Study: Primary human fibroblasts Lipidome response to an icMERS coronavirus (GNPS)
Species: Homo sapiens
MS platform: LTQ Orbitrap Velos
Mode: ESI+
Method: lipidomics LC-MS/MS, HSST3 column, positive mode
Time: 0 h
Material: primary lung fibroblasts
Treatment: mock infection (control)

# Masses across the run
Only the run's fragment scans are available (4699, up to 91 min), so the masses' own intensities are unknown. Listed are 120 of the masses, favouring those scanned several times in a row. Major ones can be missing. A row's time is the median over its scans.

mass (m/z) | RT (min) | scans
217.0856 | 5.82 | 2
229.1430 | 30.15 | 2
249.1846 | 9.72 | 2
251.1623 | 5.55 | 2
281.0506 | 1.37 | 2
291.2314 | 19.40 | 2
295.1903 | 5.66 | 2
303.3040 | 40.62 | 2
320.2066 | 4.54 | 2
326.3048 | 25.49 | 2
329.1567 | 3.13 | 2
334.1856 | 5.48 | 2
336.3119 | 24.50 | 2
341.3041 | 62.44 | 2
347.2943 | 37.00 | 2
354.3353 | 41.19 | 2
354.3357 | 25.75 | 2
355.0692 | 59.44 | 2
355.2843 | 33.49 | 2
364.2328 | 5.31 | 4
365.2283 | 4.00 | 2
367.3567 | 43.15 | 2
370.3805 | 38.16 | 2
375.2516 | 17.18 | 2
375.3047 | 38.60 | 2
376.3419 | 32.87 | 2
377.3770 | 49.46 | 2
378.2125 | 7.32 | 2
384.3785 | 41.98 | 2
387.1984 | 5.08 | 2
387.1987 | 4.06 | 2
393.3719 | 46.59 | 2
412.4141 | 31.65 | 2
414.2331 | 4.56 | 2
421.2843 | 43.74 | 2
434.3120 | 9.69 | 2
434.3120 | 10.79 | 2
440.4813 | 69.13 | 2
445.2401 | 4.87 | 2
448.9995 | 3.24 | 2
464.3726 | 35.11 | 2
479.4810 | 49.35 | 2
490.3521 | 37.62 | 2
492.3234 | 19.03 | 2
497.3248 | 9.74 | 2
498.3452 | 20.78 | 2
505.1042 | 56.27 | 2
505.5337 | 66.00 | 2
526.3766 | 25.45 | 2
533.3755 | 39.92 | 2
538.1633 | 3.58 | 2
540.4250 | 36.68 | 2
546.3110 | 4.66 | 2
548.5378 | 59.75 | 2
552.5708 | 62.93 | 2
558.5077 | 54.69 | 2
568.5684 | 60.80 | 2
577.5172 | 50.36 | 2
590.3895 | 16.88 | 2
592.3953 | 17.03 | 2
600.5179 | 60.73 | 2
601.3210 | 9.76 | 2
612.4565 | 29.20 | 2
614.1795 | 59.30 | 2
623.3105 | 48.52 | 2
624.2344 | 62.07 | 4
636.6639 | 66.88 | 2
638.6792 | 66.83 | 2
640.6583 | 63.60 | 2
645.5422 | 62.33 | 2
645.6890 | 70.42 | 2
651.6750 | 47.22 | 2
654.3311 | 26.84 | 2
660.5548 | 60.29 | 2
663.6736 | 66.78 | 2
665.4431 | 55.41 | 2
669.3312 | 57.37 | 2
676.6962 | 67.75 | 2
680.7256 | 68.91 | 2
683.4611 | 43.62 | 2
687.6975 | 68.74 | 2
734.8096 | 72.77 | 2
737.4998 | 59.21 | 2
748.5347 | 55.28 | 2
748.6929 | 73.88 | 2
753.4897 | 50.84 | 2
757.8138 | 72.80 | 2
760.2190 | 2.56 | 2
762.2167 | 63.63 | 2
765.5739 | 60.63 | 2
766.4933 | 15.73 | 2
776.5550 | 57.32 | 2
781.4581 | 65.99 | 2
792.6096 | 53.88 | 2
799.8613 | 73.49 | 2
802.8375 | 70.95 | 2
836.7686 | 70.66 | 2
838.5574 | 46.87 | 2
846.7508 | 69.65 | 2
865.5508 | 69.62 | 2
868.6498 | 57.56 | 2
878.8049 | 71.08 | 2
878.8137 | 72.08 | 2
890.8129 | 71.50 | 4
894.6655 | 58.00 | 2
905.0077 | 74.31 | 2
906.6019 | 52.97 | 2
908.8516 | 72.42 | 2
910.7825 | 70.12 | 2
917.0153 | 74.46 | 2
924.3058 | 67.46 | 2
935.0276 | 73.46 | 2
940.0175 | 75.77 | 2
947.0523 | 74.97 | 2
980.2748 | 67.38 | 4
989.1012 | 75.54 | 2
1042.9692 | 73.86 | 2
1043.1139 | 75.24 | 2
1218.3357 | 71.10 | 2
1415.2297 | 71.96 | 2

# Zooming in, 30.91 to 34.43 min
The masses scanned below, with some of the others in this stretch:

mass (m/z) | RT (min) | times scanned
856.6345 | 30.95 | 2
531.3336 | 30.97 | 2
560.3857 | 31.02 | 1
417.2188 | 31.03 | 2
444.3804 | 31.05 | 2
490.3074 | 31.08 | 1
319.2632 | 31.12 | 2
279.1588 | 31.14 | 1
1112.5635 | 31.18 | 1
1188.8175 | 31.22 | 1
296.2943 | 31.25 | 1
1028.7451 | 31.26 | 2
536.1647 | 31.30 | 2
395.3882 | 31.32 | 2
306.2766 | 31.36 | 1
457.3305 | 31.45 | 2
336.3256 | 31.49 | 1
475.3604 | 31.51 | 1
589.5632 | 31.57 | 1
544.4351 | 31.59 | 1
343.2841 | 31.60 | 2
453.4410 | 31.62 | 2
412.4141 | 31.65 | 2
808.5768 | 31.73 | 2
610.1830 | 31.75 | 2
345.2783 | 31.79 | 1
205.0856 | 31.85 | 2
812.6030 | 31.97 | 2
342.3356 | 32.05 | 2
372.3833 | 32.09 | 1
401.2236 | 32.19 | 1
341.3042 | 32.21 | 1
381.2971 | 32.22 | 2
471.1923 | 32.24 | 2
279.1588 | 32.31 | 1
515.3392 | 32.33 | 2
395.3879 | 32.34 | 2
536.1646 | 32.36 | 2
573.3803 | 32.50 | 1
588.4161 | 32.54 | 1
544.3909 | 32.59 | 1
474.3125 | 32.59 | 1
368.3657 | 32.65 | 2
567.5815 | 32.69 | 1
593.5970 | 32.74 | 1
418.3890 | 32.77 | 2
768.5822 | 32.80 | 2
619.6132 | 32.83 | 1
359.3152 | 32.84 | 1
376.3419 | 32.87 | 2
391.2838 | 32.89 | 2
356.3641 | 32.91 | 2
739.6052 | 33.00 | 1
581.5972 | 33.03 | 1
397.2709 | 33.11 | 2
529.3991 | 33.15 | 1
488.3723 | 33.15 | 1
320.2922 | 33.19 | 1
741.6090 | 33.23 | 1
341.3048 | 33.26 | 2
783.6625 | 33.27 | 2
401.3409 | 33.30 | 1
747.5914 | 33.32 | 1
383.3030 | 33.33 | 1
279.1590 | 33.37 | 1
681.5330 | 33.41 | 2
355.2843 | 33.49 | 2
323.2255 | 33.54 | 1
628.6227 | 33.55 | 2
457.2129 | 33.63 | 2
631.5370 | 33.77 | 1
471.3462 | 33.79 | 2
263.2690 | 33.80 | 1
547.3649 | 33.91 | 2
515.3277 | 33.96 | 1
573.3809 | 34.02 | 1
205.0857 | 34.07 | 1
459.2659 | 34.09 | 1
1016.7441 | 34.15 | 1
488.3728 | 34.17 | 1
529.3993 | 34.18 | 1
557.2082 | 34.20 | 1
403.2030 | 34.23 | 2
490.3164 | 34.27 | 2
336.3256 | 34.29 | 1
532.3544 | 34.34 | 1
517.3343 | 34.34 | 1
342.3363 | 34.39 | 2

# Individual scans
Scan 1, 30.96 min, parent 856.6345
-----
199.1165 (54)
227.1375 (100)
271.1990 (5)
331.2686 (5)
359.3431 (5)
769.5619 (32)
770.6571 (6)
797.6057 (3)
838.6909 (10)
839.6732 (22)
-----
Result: Ion formula probably C44H90NO14+. A better scan would help confirm this. Some main peaks are unassigned, so the spectrum may be mixed.

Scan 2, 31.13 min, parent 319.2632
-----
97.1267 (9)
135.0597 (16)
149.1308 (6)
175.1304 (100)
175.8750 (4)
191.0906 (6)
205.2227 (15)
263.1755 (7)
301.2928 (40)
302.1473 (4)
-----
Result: Ion formula probably C21H35O2+. A better scan would help confirm this. Some main peaks are unassigned, so the spectrum may be mixed.

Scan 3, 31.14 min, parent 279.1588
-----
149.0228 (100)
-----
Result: Tentatively Dibutyl phthalate, CCCCOC(=O)c1ccccc1C(=O)OCCCC or a related isomer (C16H22O4, [M+H]+). Likely class: Benzene and substituted derivatives.
Peaks:
  149.0228 = C8H5O3+ (loss of C8H18O)

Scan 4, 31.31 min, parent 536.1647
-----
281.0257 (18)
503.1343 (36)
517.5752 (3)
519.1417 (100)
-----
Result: Likely siloxane background ion. A better scan would help confirm this.

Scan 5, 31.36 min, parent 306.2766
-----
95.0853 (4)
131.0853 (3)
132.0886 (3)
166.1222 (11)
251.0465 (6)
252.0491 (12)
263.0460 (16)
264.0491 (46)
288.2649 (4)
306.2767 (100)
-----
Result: Fragments with one fitting formula: 95.0853 C7H11+.

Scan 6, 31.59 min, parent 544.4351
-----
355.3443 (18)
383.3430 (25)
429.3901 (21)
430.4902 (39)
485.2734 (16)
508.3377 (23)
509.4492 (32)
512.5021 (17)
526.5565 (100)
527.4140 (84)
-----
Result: Ion formula probably C34H58NO4+. A better scan would help confirm this.

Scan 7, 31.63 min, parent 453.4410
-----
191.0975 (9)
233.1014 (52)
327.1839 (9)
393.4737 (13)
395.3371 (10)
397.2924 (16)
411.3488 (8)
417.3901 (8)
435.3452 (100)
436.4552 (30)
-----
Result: Ion formula probably C28H57N2O2+. Another ion of the same compound would help confirm this. Some main peaks are unassigned, so the spectrum may be mixed.

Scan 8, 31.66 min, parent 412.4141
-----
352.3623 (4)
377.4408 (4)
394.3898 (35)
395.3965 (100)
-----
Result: Ion formula probably C26H54NO2+. Some main peaks are unassigned, so the spectrum may be mixed.

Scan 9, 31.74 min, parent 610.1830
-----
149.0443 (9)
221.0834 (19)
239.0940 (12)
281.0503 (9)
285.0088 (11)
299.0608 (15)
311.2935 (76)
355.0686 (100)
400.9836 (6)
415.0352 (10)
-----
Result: Likely siloxane background ion.

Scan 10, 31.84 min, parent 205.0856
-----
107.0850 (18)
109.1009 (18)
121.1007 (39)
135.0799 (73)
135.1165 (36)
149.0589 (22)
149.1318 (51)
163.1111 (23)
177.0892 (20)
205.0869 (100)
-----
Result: Composition C12H13O3+; not identified further.

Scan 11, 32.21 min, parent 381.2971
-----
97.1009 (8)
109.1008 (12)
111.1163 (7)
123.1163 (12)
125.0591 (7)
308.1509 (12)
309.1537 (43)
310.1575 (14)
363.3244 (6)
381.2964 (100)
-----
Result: Ion formula probably C21H42NaO4+. A better scan would help confirm this.

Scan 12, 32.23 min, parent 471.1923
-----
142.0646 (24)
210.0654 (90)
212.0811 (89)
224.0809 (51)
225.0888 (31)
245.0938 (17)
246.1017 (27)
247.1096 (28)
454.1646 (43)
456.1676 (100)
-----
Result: Precursor loses NH3 to 454.1646. Fragments with one fitting formula: 142.0646 C10H8N+.

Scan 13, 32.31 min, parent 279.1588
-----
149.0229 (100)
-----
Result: Tentatively Dibutyl phthalate, CCCCOC(=O)c1ccccc1C(=O)OCCCC or a related isomer (C16H22O4, [M+H]+).
Peaks:
  149.0229 = C8H5O3+ (loss of C8H18O)

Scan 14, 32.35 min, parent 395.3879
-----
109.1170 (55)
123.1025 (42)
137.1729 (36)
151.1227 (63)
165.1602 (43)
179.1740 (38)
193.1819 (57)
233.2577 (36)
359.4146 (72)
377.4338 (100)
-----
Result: Composition C26H51O2+; not identified further. A better scan would help confirm this. Some main peaks are unassigned, so the spectrum may be mixed.

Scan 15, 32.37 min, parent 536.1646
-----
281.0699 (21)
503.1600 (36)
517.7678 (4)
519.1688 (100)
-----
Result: Likely siloxane background ion. A better scan would help confirm this.

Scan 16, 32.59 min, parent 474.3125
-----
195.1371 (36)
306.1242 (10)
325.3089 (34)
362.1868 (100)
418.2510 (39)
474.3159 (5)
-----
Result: Precursor loses C4H8 to 418.2510. Formula candidates: C28H45NO3P+, score 0.14.

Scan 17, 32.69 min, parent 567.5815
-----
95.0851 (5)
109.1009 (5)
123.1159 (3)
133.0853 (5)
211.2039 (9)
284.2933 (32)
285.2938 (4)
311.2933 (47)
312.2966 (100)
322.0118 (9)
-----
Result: Composition C36H75N2O2+; not identified further. A better scan would help confirm this. Some main peaks are unassigned, so the spectrum may be mixed.

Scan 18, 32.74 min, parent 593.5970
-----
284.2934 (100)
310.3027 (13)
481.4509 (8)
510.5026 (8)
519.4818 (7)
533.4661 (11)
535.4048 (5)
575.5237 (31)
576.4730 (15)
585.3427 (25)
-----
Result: Ion formula probably C38H77N2O2+.
Possible structures for C38H76N2O2 [M+H]+ (probability):
  CCCCCCCCCCCCCCCCCC(=O)NCCNC(=O)CCCCCCCCCCCCCCCCC (21%)
  other (79%)
Peaks:
  284.2934 = C18H38NO+

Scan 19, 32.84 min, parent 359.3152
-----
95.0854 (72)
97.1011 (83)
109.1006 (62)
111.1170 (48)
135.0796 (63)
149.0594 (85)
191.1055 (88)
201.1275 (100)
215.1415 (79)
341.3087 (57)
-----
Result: Composition C21H43O4+; not identified further.

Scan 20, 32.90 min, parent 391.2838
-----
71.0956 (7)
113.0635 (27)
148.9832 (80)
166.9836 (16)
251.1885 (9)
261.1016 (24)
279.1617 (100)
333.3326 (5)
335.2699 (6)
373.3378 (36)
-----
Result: Ion formula probably C24H39O4+. Some main peaks are unassigned, so the spectrum may be mixed.

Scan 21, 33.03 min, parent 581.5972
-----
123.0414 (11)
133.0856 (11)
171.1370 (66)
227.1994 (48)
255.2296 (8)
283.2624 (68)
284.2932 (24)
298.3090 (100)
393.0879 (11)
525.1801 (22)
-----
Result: Formula candidates: C37H77N2O2+, score 0.45.

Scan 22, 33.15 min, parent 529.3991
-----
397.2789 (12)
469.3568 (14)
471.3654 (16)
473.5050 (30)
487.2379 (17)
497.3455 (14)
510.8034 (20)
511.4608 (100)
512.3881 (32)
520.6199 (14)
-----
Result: Ion formula probably C32H53N2O4+.

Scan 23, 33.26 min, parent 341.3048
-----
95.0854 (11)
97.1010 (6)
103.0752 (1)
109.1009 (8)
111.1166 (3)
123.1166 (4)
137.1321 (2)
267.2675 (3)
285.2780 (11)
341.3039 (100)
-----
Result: Probably MG 18:0, C21H42O4, as [M+H-H2O]+.
Peaks:
  95.0854 = C7H11+
  97.1010 = C7H13+
  103.0752 = C5H11O2+
  109.1009 = C8H13+
  111.1166 = C8H15+
  123.1166 = C9H15+
  137.1321 = C10H17+
  267.2675 = C18H35O+ (loss of C3H6O2)
  285.2780 = C18H37O2+ (loss of C3H4O)
  341.3039 = C21H41O3+ precursor

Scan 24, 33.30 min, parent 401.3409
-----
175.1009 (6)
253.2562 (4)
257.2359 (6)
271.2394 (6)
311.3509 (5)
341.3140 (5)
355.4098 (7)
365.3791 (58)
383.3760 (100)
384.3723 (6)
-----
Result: Ion formula probably C27H45O2+. Some main peaks are unassigned, so the spectrum may be mixed.

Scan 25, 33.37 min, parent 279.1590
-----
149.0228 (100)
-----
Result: Tentatively Dibutyl phthalate, CCCCOC(=O)c1ccccc1C(=O)OCCCC or a related isomer (C16H22O4, [M+H]+).
Peaks:
  149.0228 = C8H5O3+ (loss of C8H18O)

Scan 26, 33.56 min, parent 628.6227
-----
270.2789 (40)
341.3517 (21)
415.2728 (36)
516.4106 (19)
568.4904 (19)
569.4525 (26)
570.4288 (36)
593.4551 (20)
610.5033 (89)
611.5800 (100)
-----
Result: Ion formula probably C39H82NO4+. A better scan would help confirm this.

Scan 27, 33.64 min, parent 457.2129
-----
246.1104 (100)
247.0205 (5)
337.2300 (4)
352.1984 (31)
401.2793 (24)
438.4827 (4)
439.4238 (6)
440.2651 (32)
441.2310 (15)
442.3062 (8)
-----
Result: Ion formula probably C29H25N6+. A better scan would help confirm this.

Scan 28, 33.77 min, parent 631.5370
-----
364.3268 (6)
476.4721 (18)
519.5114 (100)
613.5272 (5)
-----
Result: Likely inorganic or metal-containing ion. A better scan would help confirm this.

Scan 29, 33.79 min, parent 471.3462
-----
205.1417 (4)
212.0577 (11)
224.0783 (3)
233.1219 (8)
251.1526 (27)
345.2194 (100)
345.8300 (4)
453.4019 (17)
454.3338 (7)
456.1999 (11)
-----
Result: Ion formula probably C30H47O4+. A better scan would help confirm this. Some main peaks are unassigned, so the spectrum may be mixed.

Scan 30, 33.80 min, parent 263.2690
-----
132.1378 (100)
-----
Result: Ion formula probably C14H35N2O2+.
Peaks:
  132.1378 = C7H18NO+ (loss of C7H17NO)

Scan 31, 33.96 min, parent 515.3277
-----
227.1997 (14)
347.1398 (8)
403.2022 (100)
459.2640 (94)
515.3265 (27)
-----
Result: Ion C31H48O4P+, likely [M+H]+ of C31H47O4P; structure open.
Peaks:
  347.1398 = C19H24O4P+ (loss of C12H24)
  403.2022 = C23H32O4P+ (loss of C8H16)
  459.2640 = C27H40O4P+ (loss of C4H8)
  515.3265 = C31H48O4P+ precursor

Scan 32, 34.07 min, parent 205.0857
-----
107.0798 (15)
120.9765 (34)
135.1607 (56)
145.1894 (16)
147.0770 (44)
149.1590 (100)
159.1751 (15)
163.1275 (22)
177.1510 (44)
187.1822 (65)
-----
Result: Composition C12H13O3+; not identified further. A better scan would help confirm this. Some main peaks are unassigned, so the spectrum may be mixed.

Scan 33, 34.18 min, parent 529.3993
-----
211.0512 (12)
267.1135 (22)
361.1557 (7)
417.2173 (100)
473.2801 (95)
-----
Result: Composition C32H53N2O4+; not identified further. Another ion of the same compound would help confirm this. Some main peaks are unassigned, so the spectrum may be mixed.

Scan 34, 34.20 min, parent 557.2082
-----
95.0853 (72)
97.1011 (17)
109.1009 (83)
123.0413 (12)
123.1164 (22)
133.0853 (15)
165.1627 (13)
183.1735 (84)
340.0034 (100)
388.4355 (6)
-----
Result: Fragments with one fitting formula: 165.1627 C12H21+, 123.1164 C9H15+, 109.1009 C8H13+, 97.1011 C7H13+, 95.0853 C7H11+.

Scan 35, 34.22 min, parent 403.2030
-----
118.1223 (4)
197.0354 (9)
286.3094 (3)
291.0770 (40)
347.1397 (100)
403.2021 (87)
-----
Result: Ion formula probably C23H32O4P+.
Possible structures for C23H31O4P [M+H]+ (probability):
  Cc1cc2c(c(C(C)(C)C)c1)OP(=O)(O)Oc1c(cc(C)cc1C(C)(C)C)C2 (16%)
  other (84%)
Peaks:
  197.0354 = C9H10O3P+
  291.0770 = C15H16O4P+ (loss of C8H16)
  347.1397 = C19H24O4P+ (loss of C4H8)
  403.2021 = C23H32O4P+ precursor

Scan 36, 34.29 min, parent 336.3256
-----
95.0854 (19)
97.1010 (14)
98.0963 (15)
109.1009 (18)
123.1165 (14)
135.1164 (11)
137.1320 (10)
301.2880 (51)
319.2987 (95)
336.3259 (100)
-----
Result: Tentatively the lipid FA 22:2 amide (C22H41NO, [M+H]+).
Peaks:
  95.0854 = C7H11+
  97.1010 = C7H13+
  98.0963 = C6H12N+
  109.1009 = C8H13+
  123.1165 = C9H15+
  135.1164 = C10H15+
  137.1320 = C10H17+ (loss of C12H25NO)
  301.2880 = C22H37+ (loss of H2O + NH3)
  319.2987 = C22H39O+ (loss of NH3)
  336.3259 = C22H42NO+ precursor

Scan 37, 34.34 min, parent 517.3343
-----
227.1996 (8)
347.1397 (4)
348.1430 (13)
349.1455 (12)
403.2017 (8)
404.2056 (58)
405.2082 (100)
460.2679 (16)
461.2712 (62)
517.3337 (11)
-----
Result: Precursor loses C4H8 to 461.2712. Formula candidates: C27H49O9+, score 0.14.

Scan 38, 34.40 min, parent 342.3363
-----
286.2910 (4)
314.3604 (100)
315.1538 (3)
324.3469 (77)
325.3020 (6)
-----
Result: Composition C21H44NO2+; not identified further. A better scan would help confirm this. Some main peaks are unassigned, so the spectrum may be mixed.

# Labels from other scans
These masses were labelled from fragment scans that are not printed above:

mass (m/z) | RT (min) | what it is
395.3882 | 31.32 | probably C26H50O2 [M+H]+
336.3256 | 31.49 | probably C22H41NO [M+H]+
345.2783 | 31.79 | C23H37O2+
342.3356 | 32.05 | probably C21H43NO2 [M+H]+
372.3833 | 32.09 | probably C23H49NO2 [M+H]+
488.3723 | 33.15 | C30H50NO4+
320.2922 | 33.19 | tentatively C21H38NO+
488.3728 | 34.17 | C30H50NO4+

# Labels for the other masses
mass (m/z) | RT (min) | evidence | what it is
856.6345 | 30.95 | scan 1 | tentatively C44H90NO14+ (the spectrum may be mixed)
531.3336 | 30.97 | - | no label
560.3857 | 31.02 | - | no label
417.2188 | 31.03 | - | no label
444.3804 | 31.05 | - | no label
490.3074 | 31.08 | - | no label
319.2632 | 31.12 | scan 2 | tentatively C21H35O2+ (the spectrum may be mixed)
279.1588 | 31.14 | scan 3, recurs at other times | tentatively Dibutyl phthalate or an isomer, C16H22O4 [M+H]+, usually a lab contaminant (perhaps background, or a peak's tail)
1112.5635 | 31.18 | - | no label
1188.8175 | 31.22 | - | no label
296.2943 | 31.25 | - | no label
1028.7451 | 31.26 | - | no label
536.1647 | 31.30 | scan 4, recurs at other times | probably a siloxane background ion (perhaps background, or a peak's tail)
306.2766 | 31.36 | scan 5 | no label
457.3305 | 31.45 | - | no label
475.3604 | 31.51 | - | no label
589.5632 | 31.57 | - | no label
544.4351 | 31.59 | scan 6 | tentatively C34H58NO4+
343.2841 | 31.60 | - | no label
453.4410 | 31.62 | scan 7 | tentatively C28H57N2O2+ (the spectrum may be mixed)
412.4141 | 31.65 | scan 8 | tentatively C26H54NO2+ (the spectrum may be mixed)
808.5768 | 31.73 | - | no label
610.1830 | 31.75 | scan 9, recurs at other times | probably a siloxane background ion (perhaps background, or a peak's tail)
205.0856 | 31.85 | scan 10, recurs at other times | probably C12H13O3+ (perhaps background, or a peak's tail)
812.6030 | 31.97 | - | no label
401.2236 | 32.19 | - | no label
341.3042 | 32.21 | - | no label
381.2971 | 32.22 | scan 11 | tentatively C21H42NaO4+
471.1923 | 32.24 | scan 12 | no label
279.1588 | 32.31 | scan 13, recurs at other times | tentatively Dibutyl phthalate or an isomer, C16H22O4 [M+H]+, usually a lab contaminant (perhaps background, or a peak's tail)
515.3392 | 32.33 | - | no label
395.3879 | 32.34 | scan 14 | probably C26H51O2+ (the spectrum may be mixed)
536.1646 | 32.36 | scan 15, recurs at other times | probably a siloxane background ion (perhaps background, or a peak's tail)
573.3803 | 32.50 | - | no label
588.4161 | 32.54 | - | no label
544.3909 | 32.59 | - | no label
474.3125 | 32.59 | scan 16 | no label
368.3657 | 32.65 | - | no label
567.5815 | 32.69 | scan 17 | probably C36H75N2O2+ (the spectrum may be mixed)
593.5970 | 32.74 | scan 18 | tentatively C38H77N2O2+
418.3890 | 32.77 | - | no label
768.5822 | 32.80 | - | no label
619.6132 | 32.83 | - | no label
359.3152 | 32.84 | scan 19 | probably C21H43O4+
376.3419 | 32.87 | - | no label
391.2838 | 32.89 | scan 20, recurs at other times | tentatively C24H39O4+ (the spectrum may be mixed) (perhaps background, or a peak's tail)
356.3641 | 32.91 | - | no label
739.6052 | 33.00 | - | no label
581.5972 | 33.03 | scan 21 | no label
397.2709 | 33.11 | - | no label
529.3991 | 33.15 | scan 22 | tentatively C32H53N2O4+
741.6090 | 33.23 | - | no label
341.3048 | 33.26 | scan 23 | likely MG 18:0, C21H42O4 [M+H-H2O]+
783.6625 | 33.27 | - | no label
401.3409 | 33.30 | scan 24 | tentatively C27H45O2+ (the spectrum may be mixed)
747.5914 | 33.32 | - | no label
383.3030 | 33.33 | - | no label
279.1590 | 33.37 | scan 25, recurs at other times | tentatively Dibutyl phthalate or an isomer, C16H22O4 [M+H]+, usually a lab contaminant (perhaps background, or a peak's tail)
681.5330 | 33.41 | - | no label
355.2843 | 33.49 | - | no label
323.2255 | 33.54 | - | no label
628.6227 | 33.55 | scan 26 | tentatively C39H82NO4+
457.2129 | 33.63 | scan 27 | tentatively C29H25N6+
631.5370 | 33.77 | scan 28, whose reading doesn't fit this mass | no label
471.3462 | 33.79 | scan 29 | tentatively C30H47O4+ (the spectrum may be mixed)
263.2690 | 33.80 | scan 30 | tentatively C14H35N2O2+
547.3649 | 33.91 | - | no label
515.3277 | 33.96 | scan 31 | probably C31H47O4P [M+H]+
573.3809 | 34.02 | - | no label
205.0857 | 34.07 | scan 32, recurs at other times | probably C12H13O3+ (the spectrum may be mixed) (perhaps background, or a peak's tail)
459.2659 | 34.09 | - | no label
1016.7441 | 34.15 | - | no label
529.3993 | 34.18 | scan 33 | probably C32H53N2O4+ (the spectrum may be mixed)
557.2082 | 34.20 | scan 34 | no label
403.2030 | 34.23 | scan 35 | tentatively C23H32O4P+
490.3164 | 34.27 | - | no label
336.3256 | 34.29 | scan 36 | tentatively FA 22:2 amide, C22H41NO [M+H]+, usually a lab contaminant
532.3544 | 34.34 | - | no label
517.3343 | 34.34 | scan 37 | no label
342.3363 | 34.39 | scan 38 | probably C21H44NO2+ (the spectrum may be mixed)